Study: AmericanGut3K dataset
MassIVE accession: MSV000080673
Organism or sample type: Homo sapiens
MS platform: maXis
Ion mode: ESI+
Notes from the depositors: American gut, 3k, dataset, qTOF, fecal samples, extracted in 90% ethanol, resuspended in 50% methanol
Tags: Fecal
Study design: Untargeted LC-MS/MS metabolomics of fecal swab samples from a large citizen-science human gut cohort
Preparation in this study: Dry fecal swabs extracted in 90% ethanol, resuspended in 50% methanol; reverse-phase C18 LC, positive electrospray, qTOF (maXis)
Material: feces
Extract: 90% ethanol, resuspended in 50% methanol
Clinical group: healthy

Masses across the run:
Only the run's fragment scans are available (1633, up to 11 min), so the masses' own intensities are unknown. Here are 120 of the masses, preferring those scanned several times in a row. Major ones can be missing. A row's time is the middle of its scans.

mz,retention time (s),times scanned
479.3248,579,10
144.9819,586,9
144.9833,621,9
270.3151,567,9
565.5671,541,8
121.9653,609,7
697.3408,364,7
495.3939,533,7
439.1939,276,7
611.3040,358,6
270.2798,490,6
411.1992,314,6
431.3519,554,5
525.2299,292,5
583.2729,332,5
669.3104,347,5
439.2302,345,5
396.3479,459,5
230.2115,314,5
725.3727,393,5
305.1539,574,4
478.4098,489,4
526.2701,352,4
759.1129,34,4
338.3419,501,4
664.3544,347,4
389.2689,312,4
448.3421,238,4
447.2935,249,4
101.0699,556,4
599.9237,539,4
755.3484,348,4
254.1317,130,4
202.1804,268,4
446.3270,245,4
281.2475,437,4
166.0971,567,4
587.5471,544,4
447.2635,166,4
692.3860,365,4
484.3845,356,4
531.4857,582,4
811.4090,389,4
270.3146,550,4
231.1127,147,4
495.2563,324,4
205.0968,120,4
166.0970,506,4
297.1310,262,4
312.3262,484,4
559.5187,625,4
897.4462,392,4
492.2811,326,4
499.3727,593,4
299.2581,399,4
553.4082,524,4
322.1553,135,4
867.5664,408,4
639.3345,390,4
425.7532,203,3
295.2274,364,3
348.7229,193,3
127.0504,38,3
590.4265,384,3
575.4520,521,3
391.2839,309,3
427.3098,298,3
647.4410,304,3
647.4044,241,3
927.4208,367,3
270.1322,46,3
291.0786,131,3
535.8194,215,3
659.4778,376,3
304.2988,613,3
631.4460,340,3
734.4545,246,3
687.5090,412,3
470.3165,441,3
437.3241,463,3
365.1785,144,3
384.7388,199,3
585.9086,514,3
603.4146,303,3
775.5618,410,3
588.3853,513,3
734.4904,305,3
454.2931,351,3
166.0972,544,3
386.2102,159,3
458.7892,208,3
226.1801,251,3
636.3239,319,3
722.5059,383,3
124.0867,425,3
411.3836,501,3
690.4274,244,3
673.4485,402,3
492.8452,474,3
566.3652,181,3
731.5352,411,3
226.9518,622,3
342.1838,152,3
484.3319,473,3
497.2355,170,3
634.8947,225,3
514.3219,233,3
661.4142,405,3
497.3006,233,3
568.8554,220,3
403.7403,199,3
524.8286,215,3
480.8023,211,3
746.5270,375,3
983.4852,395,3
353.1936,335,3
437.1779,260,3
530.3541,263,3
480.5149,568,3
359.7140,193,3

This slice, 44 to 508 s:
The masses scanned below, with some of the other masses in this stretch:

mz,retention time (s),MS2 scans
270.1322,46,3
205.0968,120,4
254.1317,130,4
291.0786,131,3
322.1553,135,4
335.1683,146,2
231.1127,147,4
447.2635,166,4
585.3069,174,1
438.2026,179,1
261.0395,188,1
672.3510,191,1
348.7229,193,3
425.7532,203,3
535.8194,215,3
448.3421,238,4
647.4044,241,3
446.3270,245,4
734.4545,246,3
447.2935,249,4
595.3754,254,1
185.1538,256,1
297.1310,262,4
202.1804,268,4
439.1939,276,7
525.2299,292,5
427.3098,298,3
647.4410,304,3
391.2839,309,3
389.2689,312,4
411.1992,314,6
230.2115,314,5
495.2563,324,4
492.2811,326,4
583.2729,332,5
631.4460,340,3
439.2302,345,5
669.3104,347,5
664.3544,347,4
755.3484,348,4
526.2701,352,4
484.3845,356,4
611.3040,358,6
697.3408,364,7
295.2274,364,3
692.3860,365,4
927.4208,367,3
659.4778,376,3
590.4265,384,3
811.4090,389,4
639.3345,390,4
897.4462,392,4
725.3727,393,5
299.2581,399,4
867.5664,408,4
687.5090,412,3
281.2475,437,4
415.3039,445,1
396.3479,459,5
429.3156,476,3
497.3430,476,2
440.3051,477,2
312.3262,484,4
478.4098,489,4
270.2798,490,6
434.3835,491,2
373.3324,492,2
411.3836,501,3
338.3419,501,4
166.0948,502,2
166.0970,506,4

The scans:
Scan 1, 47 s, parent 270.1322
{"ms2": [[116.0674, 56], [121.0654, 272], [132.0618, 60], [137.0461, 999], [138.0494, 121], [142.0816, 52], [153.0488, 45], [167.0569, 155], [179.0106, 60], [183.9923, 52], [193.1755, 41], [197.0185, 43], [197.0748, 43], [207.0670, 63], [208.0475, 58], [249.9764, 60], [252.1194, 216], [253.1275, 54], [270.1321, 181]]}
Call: By mass alone: 121.0654 C8H9O+. Tentative formulas, best first: C13H20NO5+ 0.47.

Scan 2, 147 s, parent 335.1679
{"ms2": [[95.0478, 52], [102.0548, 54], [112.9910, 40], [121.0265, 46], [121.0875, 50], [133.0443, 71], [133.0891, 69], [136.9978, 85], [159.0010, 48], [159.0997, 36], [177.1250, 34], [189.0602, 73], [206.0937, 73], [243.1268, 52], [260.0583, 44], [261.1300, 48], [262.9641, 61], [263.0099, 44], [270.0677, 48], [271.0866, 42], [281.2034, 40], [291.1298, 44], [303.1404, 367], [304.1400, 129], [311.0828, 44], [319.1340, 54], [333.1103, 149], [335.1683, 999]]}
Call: Precursor loses CH4O to 303.1404. By mass alone: 102.0548 C4H8NO2+.

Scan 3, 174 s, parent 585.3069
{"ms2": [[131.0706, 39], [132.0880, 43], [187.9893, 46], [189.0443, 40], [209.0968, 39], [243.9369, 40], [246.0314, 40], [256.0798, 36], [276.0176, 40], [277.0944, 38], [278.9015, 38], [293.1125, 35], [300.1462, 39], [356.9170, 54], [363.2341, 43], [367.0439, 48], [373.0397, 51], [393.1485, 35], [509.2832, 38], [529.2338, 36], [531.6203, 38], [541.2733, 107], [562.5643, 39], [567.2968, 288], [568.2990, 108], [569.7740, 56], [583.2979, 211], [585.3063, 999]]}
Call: Precursor loses H2O to 567.2968. By mass alone: 131.0706 C6H11O3+.

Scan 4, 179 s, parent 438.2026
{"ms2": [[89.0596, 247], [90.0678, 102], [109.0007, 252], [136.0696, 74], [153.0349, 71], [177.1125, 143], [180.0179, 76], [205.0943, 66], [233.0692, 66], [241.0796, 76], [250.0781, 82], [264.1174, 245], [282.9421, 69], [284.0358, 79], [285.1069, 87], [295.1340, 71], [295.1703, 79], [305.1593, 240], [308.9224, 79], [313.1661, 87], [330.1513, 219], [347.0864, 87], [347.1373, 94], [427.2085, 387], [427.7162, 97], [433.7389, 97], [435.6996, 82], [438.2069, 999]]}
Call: Precursor loses C3H9NO2 to 347.1373. By mass alone: 89.0596 C4H9O2+. Commonly read as 89.0596 (polyethylene glycol unit), though other structures fit.

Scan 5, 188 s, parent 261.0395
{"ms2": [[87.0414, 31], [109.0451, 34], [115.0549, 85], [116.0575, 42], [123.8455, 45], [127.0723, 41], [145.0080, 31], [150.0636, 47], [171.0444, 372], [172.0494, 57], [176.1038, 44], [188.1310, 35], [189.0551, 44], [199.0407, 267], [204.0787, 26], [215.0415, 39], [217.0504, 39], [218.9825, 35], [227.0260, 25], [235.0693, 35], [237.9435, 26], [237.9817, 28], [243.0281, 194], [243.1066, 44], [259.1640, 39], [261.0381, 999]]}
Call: Likely formula C13H8O6 ([M+H]+, ion C13H9O6+).
Assigned peaks: 115.0549 C9H7+ | 171.0444 C11H7O2+ | 189.0551 C11H9O3+ | 217.0504 C12H9O4+ | 243.0281 C13H7O5+ | 261.0381 C13H9O6+ (precursor)

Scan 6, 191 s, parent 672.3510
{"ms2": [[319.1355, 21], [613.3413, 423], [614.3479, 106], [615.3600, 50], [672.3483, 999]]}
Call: Tentative composition C38H51NNaO8+.
Assigned peaks: 319.1355 C12H24NaO8+ | 613.3413 C38H47NO6+• | 672.3483 C38H51NNaO8+ (precursor)

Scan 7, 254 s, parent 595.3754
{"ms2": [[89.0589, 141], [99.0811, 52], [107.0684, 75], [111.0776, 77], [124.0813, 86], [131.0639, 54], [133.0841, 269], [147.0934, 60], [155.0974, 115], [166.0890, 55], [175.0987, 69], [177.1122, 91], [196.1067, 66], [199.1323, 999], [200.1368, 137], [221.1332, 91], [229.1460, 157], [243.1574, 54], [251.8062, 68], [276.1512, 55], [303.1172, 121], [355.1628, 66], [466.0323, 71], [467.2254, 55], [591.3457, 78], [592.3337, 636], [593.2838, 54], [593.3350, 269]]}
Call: By mass alone: 99.0811 C6H11O+, 89.0589 C4H9O2+.

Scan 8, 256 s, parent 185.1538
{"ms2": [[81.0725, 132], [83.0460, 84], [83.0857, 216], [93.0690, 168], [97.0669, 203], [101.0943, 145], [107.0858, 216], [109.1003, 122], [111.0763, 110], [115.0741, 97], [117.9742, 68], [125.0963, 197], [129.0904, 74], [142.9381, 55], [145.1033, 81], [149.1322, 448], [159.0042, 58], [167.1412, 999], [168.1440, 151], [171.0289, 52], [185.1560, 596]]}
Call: Precursor loses 2 H2O to 149.1322. By mass alone: 125.0963 C8H13O+, 109.1003 C8H13+, 83.0857 C6H11+.

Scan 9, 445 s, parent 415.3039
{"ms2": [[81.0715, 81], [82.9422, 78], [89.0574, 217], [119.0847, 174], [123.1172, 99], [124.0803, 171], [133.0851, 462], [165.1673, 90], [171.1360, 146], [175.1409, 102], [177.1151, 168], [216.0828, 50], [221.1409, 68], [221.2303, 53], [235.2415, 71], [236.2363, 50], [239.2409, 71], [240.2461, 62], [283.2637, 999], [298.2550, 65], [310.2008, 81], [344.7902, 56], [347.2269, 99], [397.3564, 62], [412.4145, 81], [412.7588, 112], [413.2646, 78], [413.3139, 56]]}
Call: By mass alone: 123.1172 C9H15+, 119.0847 C9H11+. Tentative formulas, best first: C23H43O6+ 0.12.

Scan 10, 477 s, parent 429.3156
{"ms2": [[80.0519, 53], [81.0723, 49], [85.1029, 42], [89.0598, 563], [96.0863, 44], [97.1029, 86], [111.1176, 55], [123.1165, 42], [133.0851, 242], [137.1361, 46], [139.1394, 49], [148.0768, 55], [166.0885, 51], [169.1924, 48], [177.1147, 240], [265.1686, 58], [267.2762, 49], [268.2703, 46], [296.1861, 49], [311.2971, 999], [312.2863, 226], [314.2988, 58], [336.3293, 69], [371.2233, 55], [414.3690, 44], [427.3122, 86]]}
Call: By mass alone: 111.1176 C8H15+, 89.0598 C4H9O2+. Commonly read as 89.0598 (polyethylene glycol unit), though other structures fit.

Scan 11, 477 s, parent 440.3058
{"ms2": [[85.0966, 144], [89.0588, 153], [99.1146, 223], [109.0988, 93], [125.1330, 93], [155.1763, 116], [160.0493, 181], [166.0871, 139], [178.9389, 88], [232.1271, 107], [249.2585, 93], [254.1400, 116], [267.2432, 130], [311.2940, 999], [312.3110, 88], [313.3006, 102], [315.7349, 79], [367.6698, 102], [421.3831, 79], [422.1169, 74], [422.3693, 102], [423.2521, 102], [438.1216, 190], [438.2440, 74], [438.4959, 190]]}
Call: By mass alone: 125.1330 C9H17+, 89.0588 C4H9O2+. Commonly read as 89.0588 (polyethylene glycol unit), though other structures fit.

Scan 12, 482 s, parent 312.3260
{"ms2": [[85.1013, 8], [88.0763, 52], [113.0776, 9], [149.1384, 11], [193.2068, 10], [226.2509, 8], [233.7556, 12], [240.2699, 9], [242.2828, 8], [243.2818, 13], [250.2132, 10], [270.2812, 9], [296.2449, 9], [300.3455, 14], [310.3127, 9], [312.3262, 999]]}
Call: Tentative composition C20H42NO+.

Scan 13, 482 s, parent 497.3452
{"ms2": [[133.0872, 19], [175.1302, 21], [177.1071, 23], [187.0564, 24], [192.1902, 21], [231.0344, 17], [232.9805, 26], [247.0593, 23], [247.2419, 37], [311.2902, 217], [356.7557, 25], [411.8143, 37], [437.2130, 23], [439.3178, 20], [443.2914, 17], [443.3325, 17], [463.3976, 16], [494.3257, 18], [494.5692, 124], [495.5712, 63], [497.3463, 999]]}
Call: Tentative composition C26H50NaO7+. This ion alone may not settle the call.

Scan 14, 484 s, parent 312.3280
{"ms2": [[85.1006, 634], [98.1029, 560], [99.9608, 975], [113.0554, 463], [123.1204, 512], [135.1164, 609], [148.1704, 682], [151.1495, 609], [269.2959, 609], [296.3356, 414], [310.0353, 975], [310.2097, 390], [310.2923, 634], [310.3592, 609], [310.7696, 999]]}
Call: Tentative composition C20H42NO+. A better scan would help confirm this.

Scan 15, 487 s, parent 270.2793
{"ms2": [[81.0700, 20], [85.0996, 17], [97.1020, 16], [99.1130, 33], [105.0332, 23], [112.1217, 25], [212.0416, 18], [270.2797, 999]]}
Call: Tentative composition C17H36NO+.

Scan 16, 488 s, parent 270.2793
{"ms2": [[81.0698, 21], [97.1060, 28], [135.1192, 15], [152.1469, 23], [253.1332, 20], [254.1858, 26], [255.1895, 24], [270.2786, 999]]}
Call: Tentative composition C17H36NO+. A better scan would help confirm this.

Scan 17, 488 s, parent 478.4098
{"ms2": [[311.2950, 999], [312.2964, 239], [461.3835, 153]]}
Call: Ion formula C26H56NO6+; adduct and structure open. Much of the strong signal is not assigned to this ion.

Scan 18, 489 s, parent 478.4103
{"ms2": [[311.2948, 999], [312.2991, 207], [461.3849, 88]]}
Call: Ion formula C26H56NO6+; adduct and structure open. Much of the strong signal is not assigned to this ion.

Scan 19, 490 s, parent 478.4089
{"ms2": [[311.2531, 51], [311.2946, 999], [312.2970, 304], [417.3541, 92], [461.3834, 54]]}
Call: Ion formula C26H56NO6+; adduct and structure open. Much of the strong signal is not assigned to this ion.

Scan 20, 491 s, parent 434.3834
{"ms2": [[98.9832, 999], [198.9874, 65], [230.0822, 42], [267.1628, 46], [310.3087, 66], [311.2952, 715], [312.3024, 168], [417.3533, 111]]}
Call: Ion formula C24H52NO5+; adduct and structure open. Much of the strong signal is not assigned to this ion.

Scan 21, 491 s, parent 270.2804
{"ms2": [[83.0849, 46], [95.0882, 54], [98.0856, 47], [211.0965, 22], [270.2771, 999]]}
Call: Ion formula C17H36NO+; adduct and structure open. A better scan would help confirm this.

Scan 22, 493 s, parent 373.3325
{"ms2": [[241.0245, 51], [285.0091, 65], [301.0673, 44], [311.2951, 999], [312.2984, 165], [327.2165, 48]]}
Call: Likely formula C22H44O4 ([M+H]+, ion C22H45O4+). A better scan would help confirm this.
Assigned peaks: 311.2951 C20H39O2+
Possible structures for C22H44O4 [M+H]+ (probability): 0.31 2-(2-hydroxyethoxy)ethyl octadecanoate, CCCCCCCCCCCCCCCCCC(=O)OCCOCCO | 0.06 2-(2-hydroxyethoxy)ethyl 16-methylheptadecanoate, CC(C)CCCCCCCCCCCCCCC(=O)OCCOCCO | 0.05 2-(2-hydroxyethoxy)ethyl 2-octyldecanoate, CCCCCCCCC(CCCCCCCC)C(=O)OCCOCCO | 0.58 not listed

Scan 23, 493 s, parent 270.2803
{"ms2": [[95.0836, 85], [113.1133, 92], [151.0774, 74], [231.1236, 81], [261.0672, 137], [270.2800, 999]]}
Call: Tentative composition C17H36NO+. A better scan would help confirm this.

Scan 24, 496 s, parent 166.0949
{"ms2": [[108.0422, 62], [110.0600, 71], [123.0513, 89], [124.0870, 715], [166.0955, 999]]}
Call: Likely formula C6H13N3O ([M+Na]+, ion C6H13N3NaO+).
Assigned peaks: 108.0422 C4H7NNaO+ | 110.0600 C6H8NO+ | 124.0870 C6H10N3+ | 166.0955 C6H13N3NaO+ (precursor)

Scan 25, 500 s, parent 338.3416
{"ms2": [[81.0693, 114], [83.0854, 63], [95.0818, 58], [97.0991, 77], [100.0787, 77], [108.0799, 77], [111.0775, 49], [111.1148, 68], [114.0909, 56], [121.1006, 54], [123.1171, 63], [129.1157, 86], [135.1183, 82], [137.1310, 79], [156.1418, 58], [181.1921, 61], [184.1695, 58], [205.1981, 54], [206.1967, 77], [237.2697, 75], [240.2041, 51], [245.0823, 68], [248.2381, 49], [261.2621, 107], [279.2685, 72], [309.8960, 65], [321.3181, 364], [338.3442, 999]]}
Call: Precursor loses C3H9N to 279.2685. By mass alone: 123.1171 C9H15+, 121.1006 C9H13+, 108.0799 C7H10N+, 83.0854 C6H11+, 81.0693 C6H9+.

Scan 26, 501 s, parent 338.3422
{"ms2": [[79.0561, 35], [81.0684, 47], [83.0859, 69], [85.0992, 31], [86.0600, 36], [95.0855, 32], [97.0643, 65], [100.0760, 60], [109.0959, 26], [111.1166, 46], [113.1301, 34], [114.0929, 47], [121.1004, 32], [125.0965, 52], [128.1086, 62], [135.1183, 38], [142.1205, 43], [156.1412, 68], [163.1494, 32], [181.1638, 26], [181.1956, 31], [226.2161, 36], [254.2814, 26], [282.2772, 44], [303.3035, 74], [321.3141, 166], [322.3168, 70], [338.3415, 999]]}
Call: A weak lead: FA 22:1 amide, C22H43NO, [M+H]+.
Assigned peaks: 83.0859 C6H11+ | 86.0600 C4H8NO+ | 95.0855 C7H11+ | 97.0643 C6H9O+ | 100.0760 C5H10NO+ | 111.1166 C8H15+ | 121.1004 C9H13+ | 125.0965 C8H13O+ | 181.1956 C13H25+ | 226.2161 C14H28NO+ | 282.2772 C18H36NO+ | 303.3035 C22H39+ | 321.3141 C22H41O+ | 338.3415 C22H44NO+ (precursor)

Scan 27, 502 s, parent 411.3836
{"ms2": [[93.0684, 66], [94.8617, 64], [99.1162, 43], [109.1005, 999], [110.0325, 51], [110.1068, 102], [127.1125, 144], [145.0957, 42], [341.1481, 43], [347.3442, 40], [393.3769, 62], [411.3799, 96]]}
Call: Ion formula C26H51O3+; adduct and structure open. A better scan would help confirm this.
Assigned peaks: 99.1162 C7H15+ | 109.1005 C8H13+ | 127.1125 C8H15O+ | 411.3799 C26H51O3+ (precursor)
Possible structures for C26H50O3 [M+H]+ (probability): 0.12 4-(oxolan-2-yl)butan-2-yl octadecanoate, CCCCCCCCCCCCCCCCCC(=O)OC(C)CCC1CCCO1 | 0.88 not listed

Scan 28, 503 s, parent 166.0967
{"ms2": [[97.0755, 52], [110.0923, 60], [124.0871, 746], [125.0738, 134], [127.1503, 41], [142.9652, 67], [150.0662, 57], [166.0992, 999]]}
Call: Precursor loses C2H2O to 124.0871. By mass alone: 97.0755 C5H9N2+. Tentative formulas, best first: C8H12N3O+ 0.09.

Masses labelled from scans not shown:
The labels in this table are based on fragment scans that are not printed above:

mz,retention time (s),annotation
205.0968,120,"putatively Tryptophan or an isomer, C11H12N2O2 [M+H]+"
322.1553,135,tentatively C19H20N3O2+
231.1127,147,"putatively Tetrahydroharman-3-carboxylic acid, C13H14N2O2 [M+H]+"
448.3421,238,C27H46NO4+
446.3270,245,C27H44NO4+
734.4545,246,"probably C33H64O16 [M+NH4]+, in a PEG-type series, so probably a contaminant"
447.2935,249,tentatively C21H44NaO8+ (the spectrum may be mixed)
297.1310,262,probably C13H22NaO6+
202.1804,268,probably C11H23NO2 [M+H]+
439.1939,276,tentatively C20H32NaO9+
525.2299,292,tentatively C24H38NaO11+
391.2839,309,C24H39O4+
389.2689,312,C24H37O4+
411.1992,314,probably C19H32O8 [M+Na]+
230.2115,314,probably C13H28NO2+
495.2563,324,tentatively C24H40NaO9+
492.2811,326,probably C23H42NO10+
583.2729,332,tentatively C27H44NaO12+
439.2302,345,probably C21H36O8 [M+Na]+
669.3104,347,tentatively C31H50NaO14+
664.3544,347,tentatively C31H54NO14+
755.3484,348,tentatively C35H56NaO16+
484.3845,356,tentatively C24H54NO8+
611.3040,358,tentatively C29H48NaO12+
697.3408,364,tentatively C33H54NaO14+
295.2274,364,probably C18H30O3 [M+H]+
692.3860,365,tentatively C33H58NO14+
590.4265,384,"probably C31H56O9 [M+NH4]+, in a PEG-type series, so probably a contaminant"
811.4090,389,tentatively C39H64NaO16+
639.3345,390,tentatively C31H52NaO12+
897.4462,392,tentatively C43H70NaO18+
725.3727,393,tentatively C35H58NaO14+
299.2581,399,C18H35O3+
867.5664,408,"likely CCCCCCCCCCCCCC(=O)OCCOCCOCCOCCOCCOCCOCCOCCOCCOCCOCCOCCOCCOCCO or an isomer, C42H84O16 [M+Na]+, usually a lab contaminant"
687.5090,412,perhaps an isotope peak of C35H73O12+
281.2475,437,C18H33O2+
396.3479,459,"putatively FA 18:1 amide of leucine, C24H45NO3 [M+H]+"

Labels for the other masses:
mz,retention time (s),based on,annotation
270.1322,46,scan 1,no label
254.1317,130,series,"probably a PEG-type polymer or detergent, in a series 44.026 Da apart in neutral mass"
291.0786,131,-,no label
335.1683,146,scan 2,no label
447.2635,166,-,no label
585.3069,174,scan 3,no label
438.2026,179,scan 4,no label
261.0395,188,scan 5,probably C13H8O6 [M+H]+
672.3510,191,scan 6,tentatively C38H51NNaO8+
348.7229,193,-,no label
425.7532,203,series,"probably a PEG-type polymer or detergent, in a series 44.026 Da apart in neutral mass"
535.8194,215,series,"probably a PEG-type polymer or detergent, in a series 44.026 Da apart in neutral mass"
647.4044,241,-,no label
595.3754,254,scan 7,no label
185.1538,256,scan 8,no label
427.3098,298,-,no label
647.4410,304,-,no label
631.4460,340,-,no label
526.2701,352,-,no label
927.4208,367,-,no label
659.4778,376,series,"probably a PEG-type polymer or detergent, in a series 44.026 Da apart in neutral mass"
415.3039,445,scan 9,no label
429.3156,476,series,"probably a PEG-type polymer or detergent, in a series 44.026 Da apart in neutral mass"
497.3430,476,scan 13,tentatively C26H50NaO7+
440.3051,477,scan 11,no label
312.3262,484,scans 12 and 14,tentatively C20H42NO+
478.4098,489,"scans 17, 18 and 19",probably C26H56NO6+ (the spectrum may be mixed)
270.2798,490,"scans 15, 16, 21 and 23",tentatively C17H36NO+
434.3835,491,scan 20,probably C24H52NO5+ (the spectrum may be mixed)
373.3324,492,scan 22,probably C22H44O4 [M+H]+
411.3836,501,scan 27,probably C26H51O3+
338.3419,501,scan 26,"tentatively FA 22:1 amide, C22H43NO [M+H]+, usually a lab contaminant"
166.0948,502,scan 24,probably C6H13N3O [M+Na]+
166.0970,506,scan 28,no label